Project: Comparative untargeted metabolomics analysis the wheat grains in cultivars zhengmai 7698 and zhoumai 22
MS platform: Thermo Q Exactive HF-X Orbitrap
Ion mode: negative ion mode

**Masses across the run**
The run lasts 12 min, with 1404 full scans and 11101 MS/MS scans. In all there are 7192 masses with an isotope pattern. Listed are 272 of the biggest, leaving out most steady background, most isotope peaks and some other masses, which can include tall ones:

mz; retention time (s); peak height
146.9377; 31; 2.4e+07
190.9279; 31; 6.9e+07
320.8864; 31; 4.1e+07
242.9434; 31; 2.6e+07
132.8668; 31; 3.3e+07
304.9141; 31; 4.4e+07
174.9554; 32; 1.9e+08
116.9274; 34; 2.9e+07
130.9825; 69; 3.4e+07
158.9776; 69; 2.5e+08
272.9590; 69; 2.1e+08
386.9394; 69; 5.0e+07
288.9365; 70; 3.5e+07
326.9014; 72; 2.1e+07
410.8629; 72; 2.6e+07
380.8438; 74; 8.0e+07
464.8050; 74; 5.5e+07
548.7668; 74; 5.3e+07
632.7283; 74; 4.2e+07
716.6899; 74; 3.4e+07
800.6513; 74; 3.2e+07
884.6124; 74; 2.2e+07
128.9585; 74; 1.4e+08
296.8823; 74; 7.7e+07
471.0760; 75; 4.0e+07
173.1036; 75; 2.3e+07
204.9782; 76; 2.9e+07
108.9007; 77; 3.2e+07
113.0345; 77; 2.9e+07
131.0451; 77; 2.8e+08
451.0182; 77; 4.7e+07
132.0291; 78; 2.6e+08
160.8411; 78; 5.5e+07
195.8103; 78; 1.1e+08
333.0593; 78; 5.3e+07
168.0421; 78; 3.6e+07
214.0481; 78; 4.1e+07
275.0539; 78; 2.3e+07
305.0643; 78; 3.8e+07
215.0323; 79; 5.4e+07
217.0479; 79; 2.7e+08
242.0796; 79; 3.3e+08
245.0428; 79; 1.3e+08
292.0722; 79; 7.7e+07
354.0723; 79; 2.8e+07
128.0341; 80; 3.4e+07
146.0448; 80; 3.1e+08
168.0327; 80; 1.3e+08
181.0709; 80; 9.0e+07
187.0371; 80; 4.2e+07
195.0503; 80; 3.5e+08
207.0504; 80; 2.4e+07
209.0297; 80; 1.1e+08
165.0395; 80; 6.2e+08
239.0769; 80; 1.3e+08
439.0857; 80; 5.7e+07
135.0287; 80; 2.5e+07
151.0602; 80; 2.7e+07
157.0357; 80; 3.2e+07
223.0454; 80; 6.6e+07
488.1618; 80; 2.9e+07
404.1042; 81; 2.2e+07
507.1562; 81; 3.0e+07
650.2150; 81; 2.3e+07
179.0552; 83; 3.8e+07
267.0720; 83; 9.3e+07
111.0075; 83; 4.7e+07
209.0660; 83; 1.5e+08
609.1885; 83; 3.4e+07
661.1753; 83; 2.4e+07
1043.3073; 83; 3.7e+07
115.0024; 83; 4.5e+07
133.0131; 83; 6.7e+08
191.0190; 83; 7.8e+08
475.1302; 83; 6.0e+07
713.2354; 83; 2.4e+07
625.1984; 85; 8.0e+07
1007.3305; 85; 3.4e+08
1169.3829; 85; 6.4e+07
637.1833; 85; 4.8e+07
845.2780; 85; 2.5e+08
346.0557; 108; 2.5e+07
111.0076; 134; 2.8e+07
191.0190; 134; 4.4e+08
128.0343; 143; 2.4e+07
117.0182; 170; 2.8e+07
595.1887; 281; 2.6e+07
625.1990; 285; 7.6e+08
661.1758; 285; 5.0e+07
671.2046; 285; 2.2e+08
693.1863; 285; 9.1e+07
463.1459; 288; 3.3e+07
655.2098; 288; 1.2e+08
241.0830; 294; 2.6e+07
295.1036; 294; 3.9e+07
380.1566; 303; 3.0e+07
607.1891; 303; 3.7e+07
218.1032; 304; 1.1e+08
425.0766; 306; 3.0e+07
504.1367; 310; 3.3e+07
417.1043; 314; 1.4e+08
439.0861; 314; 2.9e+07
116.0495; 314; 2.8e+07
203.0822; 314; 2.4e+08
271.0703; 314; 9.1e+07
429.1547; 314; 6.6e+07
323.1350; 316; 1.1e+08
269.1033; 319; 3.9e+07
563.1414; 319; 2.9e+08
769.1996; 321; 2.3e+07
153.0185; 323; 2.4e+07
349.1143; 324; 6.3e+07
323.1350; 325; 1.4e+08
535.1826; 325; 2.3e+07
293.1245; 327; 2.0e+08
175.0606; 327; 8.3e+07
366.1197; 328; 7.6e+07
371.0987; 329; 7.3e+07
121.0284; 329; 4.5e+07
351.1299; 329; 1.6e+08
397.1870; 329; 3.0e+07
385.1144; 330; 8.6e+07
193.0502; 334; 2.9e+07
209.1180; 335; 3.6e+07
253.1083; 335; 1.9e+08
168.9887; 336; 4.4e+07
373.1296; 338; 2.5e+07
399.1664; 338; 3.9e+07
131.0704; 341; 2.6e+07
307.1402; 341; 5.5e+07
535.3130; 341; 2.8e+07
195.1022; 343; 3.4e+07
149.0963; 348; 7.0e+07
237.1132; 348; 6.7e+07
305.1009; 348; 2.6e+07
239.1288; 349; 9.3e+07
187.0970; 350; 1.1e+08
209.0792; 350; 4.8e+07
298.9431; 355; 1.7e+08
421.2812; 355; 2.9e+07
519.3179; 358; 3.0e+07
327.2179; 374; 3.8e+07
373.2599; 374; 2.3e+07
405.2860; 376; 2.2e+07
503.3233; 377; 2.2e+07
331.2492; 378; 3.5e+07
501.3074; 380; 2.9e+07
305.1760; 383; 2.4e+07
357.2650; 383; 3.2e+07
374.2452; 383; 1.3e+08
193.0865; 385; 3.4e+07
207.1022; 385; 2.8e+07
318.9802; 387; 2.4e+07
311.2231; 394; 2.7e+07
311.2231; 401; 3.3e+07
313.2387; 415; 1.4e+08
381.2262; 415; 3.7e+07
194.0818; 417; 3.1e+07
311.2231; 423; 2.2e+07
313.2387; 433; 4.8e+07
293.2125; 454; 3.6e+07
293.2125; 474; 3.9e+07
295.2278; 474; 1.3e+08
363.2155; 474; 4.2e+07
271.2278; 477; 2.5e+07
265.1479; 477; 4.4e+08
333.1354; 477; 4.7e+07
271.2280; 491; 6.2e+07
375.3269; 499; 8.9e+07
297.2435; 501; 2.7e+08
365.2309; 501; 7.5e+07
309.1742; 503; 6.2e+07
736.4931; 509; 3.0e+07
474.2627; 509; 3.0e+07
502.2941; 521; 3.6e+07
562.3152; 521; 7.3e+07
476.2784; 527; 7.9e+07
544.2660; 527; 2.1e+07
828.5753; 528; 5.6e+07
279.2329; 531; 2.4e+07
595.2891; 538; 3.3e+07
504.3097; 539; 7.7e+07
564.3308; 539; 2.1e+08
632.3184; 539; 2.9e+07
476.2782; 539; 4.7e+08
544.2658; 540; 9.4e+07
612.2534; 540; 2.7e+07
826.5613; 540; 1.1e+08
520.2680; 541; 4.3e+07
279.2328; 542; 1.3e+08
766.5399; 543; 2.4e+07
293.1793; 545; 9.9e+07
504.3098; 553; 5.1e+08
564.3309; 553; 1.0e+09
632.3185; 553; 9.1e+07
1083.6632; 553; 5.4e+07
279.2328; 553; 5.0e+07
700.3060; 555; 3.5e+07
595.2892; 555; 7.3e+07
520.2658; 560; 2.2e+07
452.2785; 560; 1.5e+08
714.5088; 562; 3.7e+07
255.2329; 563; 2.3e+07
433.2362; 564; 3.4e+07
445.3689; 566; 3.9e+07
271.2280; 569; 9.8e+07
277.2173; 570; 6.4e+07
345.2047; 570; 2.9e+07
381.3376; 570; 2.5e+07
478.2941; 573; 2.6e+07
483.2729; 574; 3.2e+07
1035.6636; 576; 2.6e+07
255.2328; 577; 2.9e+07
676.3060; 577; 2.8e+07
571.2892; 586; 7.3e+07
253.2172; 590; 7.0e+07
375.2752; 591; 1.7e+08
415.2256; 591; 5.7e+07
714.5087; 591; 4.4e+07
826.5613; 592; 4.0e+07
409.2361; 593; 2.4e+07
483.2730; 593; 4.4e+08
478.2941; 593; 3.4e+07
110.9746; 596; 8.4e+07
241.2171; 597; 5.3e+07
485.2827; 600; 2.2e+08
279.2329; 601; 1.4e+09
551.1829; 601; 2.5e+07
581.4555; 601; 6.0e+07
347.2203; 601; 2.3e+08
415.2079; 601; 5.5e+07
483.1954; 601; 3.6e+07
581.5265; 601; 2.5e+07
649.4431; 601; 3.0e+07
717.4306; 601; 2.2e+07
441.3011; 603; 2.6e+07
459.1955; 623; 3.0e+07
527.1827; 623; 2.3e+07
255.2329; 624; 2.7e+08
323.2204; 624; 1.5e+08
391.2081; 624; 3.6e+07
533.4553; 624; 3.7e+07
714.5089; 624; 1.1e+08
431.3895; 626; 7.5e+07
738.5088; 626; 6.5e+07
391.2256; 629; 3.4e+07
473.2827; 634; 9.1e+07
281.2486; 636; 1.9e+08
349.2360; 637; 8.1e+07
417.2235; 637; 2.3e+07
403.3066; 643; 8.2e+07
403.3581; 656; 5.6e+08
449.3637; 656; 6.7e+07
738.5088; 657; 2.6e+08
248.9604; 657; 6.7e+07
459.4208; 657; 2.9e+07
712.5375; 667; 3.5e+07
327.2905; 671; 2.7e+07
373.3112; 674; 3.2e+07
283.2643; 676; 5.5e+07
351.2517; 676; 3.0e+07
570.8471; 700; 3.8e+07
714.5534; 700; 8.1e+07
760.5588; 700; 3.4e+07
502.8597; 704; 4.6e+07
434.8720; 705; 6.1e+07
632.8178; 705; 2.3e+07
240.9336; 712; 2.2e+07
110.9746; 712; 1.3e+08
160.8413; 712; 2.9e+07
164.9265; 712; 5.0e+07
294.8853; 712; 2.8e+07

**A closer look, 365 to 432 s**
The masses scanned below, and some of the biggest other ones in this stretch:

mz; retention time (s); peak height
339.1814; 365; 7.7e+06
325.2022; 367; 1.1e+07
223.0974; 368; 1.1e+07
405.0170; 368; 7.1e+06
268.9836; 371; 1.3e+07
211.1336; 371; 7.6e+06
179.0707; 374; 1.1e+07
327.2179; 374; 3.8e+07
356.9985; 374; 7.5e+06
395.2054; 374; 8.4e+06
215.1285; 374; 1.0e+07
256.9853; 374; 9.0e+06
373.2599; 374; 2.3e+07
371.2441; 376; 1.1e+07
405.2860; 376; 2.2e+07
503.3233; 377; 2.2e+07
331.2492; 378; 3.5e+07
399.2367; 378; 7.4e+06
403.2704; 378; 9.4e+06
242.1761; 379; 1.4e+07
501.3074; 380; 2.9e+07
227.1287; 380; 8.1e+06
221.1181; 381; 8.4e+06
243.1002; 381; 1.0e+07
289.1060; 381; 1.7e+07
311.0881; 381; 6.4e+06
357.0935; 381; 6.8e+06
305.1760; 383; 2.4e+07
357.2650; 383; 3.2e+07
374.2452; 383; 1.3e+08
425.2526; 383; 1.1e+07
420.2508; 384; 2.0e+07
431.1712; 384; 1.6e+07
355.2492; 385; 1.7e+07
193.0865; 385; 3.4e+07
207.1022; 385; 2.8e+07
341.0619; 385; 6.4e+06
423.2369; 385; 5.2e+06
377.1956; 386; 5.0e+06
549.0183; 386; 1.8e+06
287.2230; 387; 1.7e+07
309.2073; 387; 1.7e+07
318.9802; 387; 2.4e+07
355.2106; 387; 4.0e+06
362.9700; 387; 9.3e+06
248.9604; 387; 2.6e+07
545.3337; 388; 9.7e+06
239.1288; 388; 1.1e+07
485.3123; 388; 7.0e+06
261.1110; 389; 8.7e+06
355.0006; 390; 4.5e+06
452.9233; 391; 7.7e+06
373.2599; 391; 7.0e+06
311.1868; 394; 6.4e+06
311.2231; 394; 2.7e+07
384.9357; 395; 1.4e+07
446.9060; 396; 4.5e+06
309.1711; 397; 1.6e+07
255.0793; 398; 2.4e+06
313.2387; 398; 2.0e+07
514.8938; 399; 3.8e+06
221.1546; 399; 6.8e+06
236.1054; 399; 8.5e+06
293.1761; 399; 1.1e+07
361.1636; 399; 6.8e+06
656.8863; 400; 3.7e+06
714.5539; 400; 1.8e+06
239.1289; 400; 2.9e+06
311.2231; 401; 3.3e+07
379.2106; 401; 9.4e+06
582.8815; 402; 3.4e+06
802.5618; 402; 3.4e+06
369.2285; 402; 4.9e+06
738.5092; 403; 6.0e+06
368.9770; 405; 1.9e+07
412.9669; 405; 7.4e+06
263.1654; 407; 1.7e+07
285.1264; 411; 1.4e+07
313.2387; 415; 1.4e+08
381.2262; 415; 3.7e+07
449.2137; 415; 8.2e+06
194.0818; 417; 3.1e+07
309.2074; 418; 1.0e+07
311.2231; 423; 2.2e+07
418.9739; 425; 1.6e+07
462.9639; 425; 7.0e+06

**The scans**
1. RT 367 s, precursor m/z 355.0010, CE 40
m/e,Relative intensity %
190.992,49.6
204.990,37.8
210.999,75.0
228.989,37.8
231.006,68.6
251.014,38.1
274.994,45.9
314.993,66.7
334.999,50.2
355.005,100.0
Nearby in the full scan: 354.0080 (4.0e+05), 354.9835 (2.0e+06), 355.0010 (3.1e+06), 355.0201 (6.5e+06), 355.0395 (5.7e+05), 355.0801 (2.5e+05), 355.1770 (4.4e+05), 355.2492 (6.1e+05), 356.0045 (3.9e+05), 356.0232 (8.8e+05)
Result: Likely cobalt adduct ion: CoC9H16N2O7S-. The spectrum may be mixed.

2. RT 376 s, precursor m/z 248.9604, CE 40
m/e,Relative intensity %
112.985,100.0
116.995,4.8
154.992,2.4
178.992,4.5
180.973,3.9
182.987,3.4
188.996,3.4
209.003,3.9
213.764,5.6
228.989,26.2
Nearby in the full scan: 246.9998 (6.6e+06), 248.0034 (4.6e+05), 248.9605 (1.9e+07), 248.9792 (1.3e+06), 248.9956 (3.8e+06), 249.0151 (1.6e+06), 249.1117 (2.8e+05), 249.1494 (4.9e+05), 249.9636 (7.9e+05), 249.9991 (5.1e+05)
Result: Likely salt cluster ion: C4O4F6Na-.

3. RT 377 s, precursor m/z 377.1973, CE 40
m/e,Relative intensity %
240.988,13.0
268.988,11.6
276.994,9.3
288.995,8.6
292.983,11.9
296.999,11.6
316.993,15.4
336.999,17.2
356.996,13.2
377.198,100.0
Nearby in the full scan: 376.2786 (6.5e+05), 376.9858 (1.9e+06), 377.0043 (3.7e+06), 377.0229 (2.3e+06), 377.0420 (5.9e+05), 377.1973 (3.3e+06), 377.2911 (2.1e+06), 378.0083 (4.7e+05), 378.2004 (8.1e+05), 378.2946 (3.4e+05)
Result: Unassigned. The spectrum may be mixed.

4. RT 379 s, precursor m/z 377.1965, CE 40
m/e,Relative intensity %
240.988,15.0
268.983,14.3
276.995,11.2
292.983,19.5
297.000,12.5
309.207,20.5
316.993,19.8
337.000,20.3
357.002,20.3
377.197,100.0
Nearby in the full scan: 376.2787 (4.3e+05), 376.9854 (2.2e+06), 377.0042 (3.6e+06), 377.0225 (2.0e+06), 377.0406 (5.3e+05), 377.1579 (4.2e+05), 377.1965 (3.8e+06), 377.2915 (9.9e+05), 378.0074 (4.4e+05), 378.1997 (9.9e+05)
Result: No confident match or formula. The spectrum may be mixed.

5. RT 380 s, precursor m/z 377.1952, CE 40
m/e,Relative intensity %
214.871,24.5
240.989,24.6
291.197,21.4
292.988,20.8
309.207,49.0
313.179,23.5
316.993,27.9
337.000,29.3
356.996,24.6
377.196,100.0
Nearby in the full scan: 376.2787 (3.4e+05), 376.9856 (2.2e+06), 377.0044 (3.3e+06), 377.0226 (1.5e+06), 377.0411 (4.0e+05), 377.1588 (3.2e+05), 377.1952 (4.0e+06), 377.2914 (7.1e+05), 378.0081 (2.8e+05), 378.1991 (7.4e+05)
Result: Ion formula probably C21H29O6-. A better scan would help confirm this. The spectrum may be mixed.

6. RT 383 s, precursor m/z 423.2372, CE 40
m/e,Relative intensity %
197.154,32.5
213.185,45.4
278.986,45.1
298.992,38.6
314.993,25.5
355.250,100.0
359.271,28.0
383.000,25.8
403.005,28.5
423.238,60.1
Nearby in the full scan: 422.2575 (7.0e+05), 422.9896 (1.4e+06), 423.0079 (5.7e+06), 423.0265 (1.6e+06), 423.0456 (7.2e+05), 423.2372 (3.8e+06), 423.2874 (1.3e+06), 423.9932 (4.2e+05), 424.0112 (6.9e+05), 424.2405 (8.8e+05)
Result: No annotation. The spectrum may be mixed.

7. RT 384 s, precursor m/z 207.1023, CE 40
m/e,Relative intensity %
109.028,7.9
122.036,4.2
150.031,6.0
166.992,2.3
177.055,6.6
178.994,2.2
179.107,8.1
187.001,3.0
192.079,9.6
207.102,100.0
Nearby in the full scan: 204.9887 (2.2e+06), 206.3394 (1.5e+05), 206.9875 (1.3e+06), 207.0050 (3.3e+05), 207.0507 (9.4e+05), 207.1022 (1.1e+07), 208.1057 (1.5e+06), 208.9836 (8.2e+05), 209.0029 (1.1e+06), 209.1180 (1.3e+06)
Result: Ion C12H15O3-, likely [M-H]- of C12H16O3; structure open.
Peak assignments:
  109.028 = C6H5O2- (loss of C6H10O)
  122.036 = C7H6O2-•
  150.031 = C8H6O3-•
  177.055 = C10H9O3- (loss of C2H6)
  179.107 = C11H15O2- (loss of CO)
  192.079 = C11H12O3-•
  207.102 = C12H15O3- (precursor)
Structure candidates for C12H16O3 [M-H]-, most likely first:
  24% 3-hydroxy-2-methyl-5-pentylcyclohexa-2,5-diene-1,4-dione, CCCCCC1=CC(=O)C(C)=C(O)C1=O
  4% CCC(C)CC(=O)c1cc(O)ccc1O (in silico)
  72% other

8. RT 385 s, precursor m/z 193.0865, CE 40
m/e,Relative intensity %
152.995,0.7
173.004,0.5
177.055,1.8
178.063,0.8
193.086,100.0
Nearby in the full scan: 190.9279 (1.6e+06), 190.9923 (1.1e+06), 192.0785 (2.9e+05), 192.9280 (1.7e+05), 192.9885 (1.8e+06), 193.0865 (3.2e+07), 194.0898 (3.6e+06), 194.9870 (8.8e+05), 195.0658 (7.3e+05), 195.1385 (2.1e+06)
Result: Ion C11H13O3-, likely [M-H]- of C11H14O3; structure open. A better scan would help confirm this.
Peak assignments:
  177.055 = C10H9O3- (loss of CH4)
  178.063 = C10H10O3-•
  193.086 = C11H13O3- (precursor)

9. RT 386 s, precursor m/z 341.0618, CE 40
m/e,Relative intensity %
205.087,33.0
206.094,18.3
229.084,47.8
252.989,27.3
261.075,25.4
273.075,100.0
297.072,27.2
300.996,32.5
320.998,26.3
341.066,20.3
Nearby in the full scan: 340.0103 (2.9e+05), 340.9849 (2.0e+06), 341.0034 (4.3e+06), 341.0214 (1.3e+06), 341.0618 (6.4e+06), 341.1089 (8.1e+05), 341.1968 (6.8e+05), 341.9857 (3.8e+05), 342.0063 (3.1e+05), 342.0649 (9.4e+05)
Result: No annotation. The spectrum may be mixed.

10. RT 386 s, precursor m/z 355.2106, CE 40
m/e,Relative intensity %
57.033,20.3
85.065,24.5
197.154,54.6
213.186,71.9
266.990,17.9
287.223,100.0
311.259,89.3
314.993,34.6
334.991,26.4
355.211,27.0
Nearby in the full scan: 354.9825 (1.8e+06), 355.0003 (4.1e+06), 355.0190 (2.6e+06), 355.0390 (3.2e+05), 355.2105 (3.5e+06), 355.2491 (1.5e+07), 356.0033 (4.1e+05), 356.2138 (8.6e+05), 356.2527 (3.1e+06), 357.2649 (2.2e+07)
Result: Ion formula probably C17H32NaO6-. Another ion of the same compound would help confirm this. The spectrum may be mixed.

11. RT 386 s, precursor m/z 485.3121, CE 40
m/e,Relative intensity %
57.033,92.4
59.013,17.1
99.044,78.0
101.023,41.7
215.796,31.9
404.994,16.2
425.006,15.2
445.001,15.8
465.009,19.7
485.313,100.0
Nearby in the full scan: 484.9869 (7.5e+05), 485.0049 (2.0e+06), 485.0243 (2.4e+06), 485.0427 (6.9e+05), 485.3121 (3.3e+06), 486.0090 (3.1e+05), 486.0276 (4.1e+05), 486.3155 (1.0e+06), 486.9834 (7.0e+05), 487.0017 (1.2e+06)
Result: Formula candidates: C26H45O8- 0.30. The spectrum may be mixed.

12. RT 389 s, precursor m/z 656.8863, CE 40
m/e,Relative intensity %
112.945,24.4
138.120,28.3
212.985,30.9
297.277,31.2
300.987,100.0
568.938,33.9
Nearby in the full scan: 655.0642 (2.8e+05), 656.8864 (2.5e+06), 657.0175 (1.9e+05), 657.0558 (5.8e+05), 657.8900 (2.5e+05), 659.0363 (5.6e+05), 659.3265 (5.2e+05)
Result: Reads as inorganic or metal-containing ion. A better scan would help confirm this.

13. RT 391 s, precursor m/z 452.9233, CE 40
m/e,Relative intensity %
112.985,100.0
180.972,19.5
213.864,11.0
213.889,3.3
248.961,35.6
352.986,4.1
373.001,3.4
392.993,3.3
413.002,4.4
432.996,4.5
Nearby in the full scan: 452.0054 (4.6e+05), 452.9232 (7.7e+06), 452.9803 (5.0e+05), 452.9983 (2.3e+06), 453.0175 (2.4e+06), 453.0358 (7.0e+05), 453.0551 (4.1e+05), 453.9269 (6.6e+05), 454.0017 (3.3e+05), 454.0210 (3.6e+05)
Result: Likely salt cluster ion: C7H7O14Na6-.

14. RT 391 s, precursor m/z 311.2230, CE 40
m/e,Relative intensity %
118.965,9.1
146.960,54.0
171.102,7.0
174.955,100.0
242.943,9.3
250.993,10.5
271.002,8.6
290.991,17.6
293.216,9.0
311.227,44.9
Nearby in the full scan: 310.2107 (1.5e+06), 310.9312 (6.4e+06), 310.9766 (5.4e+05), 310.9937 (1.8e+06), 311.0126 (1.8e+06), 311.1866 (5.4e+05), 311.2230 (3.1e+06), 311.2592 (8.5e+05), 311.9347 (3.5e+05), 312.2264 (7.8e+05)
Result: Composition C18H31O4-; not identified further. A better scan would help confirm this. Some main peaks are unassigned, so the spectrum may be mixed. The spectrum may be mixed.

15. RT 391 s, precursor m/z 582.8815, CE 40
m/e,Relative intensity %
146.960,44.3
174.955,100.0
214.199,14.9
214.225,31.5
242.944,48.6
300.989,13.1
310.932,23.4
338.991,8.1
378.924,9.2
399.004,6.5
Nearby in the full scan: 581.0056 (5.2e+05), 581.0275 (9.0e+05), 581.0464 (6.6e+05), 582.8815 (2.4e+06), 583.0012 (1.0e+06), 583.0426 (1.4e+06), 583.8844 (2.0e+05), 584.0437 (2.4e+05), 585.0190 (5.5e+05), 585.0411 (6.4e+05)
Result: Reads as inorganic or metal-containing ion. The spectrum may be mixed.

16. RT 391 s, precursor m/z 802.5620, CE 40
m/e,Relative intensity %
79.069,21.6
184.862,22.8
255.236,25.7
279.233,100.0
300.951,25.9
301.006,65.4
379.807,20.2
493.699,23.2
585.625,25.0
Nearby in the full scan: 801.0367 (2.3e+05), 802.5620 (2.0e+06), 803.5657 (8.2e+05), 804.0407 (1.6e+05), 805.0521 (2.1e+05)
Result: Composition C43H81NO10P-; not identified further.

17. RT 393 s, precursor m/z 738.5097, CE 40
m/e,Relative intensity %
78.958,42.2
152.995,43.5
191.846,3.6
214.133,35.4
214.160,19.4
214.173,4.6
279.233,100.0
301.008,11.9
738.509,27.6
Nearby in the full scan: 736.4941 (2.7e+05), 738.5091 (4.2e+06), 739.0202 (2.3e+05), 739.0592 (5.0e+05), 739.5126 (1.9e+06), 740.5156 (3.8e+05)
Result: Composition C41H73NO8P-; not identified further.

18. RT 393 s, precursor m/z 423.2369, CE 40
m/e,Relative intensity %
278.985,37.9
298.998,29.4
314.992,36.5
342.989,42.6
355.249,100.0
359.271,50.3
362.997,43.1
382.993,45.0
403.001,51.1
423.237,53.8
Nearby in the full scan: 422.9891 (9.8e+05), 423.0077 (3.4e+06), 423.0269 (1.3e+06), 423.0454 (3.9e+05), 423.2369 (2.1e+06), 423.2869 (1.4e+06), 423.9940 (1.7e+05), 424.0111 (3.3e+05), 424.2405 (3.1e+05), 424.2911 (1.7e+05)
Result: Ion formula probably C21H36NaO7-. Another ion of the same compound would help confirm this. Some main peaks are unassigned, so the spectrum may be mixed. The spectrum may be mixed.

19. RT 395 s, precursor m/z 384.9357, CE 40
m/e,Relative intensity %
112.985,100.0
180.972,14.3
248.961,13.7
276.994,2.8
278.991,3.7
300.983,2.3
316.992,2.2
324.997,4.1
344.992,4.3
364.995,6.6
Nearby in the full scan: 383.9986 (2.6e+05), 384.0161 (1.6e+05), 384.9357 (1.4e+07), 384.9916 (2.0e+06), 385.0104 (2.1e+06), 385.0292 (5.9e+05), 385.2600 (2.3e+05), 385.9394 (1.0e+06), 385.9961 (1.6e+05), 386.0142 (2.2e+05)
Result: Likely salt cluster ion: C6O6F9Na2-.

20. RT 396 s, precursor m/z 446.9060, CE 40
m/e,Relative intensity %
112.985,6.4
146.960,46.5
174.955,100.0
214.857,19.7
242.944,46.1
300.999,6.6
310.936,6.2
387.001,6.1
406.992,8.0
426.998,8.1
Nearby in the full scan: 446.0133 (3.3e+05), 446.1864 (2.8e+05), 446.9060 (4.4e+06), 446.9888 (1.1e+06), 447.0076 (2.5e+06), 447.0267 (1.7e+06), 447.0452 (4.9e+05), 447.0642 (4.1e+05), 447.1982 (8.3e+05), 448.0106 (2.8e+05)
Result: Reads as inorganic or metal-containing ion. The spectrum may be mixed.

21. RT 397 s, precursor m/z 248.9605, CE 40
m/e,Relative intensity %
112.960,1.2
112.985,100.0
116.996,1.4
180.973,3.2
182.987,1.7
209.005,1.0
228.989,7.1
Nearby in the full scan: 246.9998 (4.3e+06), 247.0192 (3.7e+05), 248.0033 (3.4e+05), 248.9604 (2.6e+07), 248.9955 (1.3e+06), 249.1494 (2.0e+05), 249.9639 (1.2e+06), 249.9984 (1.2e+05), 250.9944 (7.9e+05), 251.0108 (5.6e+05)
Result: Likely salt cluster ion: C4O4F6Na-.

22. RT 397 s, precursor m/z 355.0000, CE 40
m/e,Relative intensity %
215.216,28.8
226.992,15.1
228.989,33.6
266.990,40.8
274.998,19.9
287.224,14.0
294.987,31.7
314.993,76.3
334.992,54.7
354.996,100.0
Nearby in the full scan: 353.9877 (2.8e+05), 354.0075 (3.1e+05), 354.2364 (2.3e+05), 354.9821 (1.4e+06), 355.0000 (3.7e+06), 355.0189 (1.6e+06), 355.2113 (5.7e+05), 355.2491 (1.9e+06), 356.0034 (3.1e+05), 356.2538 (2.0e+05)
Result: Neutral losses: HF to 334.992. The spectrum may be mixed.

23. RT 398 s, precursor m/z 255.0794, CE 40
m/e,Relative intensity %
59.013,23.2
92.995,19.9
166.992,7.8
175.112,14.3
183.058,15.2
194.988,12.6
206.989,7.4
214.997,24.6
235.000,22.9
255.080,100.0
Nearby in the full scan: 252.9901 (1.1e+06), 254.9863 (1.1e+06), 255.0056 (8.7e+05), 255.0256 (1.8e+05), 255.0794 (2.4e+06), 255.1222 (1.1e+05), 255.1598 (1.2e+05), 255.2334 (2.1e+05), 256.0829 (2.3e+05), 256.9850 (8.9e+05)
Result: Neutral losses: HPO3 to 175.112. The spectrum may be mixed.

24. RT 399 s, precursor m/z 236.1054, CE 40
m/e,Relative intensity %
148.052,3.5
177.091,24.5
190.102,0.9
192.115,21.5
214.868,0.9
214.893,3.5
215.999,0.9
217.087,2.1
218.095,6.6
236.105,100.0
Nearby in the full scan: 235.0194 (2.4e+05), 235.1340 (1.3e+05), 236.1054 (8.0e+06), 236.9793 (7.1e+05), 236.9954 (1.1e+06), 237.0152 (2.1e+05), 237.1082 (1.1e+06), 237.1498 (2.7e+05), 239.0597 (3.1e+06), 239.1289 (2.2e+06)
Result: Neutral losses: CO2 to 192.115. Formula candidates: C10H19ClNO3- 0.12.

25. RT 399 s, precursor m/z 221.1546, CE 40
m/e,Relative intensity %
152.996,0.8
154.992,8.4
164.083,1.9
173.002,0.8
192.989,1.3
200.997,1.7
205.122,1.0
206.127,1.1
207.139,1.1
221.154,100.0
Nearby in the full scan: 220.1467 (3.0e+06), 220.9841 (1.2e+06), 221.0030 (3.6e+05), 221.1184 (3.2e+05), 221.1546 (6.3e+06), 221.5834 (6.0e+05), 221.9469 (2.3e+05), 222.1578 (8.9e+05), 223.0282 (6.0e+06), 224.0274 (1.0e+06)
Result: Ion C14H21O2-, likely [M-H]- of C14H22O2; structure open.

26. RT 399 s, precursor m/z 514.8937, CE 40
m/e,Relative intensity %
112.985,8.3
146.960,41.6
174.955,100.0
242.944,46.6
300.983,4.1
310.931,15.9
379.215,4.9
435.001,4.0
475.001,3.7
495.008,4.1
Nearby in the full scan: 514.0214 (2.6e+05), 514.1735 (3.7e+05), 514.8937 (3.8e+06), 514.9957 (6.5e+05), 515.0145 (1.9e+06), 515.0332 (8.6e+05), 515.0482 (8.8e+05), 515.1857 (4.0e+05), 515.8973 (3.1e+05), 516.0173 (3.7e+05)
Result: Reads as inorganic or metal-containing ion. A better scan would help confirm this. The spectrum may be mixed.

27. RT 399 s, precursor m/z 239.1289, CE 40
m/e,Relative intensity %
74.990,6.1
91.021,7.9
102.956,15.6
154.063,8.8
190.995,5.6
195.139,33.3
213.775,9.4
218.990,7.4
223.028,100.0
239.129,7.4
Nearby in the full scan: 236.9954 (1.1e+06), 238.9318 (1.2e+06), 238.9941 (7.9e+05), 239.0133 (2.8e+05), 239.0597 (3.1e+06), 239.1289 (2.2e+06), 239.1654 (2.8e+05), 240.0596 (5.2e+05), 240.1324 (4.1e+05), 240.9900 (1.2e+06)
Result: Ion formula probably C13H19O4-. The call may need more than this one scan. Some main peaks are unassigned, so the spectrum may be mixed. The spectrum may be mixed.

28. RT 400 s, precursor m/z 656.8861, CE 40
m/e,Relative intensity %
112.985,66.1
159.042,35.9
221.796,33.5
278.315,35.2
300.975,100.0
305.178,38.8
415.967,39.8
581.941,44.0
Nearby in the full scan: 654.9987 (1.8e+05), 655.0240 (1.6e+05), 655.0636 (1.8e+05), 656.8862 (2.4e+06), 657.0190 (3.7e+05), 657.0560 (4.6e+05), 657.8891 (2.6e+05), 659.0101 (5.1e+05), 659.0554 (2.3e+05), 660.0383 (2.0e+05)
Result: Reads as inorganic or metal-containing ion.

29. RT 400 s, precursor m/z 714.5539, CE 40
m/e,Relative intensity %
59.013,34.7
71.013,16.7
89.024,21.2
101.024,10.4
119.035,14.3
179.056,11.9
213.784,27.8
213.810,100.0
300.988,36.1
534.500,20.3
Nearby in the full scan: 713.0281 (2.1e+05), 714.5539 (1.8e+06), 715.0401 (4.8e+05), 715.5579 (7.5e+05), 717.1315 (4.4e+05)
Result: Ion formula probably C40H76NO9-.

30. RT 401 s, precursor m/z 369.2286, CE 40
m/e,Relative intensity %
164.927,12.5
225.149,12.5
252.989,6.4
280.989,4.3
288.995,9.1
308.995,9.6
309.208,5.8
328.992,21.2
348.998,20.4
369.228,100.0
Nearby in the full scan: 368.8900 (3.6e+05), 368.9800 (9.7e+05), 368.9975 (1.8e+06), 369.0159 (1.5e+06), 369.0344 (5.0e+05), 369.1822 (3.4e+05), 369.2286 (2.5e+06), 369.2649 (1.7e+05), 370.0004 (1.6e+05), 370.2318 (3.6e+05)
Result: Unknown. The spectrum may be mixed.

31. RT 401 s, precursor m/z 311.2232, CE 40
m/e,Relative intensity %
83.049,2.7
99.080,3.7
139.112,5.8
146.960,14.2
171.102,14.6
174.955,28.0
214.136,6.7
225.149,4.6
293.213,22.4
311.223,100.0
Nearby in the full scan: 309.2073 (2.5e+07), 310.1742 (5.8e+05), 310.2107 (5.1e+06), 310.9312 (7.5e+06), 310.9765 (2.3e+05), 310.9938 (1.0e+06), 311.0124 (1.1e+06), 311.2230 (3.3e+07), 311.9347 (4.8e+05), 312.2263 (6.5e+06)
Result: No annotation.

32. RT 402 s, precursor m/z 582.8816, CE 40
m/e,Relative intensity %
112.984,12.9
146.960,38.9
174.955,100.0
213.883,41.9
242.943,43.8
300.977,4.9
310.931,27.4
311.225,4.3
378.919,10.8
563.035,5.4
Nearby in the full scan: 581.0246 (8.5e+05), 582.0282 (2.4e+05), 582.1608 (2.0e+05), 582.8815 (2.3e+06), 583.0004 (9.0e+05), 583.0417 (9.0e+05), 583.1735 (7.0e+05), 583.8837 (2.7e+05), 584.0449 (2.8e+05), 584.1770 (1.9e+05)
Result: Reads as inorganic or metal-containing ion. The spectrum may be mixed.

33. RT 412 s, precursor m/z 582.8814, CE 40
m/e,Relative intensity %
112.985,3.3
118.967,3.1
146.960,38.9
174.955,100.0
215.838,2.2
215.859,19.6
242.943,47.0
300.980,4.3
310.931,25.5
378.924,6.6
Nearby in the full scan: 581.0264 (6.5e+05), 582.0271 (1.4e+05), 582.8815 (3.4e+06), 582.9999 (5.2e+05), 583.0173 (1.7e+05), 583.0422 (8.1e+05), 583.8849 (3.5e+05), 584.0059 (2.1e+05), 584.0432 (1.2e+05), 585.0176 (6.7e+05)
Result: Reads as inorganic or metal-containing ion.

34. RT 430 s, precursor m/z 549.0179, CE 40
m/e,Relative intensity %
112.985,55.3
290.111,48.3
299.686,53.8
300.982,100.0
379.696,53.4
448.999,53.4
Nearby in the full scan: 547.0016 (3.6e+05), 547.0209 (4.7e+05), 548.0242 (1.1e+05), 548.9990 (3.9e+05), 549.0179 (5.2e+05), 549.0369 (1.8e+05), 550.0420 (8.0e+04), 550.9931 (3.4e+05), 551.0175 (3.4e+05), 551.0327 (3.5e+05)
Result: Reads as inorganic or metal-containing ion. The spectrum may be mixed.

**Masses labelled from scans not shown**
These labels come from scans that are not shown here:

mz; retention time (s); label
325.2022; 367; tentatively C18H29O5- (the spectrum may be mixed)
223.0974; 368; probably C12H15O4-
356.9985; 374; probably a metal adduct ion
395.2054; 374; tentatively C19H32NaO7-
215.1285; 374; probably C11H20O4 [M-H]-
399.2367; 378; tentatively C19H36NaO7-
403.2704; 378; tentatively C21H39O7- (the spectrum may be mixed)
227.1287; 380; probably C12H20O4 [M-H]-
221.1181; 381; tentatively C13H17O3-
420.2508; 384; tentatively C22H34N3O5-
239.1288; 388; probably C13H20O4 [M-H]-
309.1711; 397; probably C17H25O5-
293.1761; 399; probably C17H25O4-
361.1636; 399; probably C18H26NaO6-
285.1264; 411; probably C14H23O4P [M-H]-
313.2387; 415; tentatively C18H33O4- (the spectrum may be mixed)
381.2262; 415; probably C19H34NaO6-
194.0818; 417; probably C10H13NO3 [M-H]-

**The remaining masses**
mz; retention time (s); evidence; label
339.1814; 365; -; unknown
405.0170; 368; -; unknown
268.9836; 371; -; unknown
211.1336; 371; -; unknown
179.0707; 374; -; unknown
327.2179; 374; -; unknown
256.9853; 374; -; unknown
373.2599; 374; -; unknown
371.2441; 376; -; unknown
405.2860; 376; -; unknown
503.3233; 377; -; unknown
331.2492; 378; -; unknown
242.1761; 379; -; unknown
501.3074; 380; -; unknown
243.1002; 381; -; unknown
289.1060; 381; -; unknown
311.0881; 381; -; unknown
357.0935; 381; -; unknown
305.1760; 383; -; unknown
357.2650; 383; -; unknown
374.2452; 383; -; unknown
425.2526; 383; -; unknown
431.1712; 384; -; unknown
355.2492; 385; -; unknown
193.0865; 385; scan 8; probably C11H14O3 [M-H]-
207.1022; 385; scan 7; probably C12H16O3 [M-H]-
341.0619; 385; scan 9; unknown
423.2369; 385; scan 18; tentatively C21H36NaO7- (the spectrum may be mixed)
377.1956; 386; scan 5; tentatively C21H29O6- (the spectrum may be mixed)
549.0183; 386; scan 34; probably an inorganic or metal-containing ion
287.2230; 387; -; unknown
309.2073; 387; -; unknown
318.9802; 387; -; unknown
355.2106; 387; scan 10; tentatively C17H32NaO6- (the spectrum may be mixed)
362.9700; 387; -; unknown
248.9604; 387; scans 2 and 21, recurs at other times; probably a salt cluster ion (perhaps background, or a peak's tail)
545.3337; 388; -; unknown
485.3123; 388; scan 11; unknown
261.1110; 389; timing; probably [M+Na-2H]- of the molecule that gives 239.1288 (C13H20O4)
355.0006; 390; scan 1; probably a cobalt adduct ion
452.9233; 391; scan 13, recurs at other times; probably a salt cluster ion (perhaps background, or a peak's tail)
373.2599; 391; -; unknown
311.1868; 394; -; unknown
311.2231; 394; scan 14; probably C18H31O4- (the spectrum may be mixed)
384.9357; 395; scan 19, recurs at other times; probably a salt cluster ion (perhaps background, or a peak's tail)
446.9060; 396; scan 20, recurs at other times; probably an inorganic or metal-containing ion (perhaps background, or a peak's tail)
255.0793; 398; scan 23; unknown
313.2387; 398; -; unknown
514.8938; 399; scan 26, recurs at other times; probably an inorganic or metal-containing ion (perhaps background, or a peak's tail)
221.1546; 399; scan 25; probably C14H22O2 [M-H]-
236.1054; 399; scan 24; unknown
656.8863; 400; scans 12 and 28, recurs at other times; probably an inorganic or metal-containing ion (perhaps background, or a peak's tail)
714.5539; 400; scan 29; tentatively C40H76NO9-
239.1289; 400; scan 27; tentatively C13H19O4- (the spectrum may be mixed)
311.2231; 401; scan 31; unknown
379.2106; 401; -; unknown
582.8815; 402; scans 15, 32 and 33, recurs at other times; probably an inorganic or metal-containing ion (perhaps background, or a peak's tail)
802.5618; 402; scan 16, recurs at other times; probably C43H81NO10P- (perhaps background, or a peak's tail)
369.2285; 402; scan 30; unknown
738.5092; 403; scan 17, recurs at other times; probably C41H73NO8P- (perhaps background, or a peak's tail)
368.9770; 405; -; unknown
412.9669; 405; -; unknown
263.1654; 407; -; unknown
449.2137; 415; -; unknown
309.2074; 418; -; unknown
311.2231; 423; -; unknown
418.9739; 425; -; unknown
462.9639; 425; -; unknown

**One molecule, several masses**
- At 388 s, 2 masses probably come from one molecule, C13H20O4: 239.1288 [M-H]- and 261.1110 [M+Na-2H]-.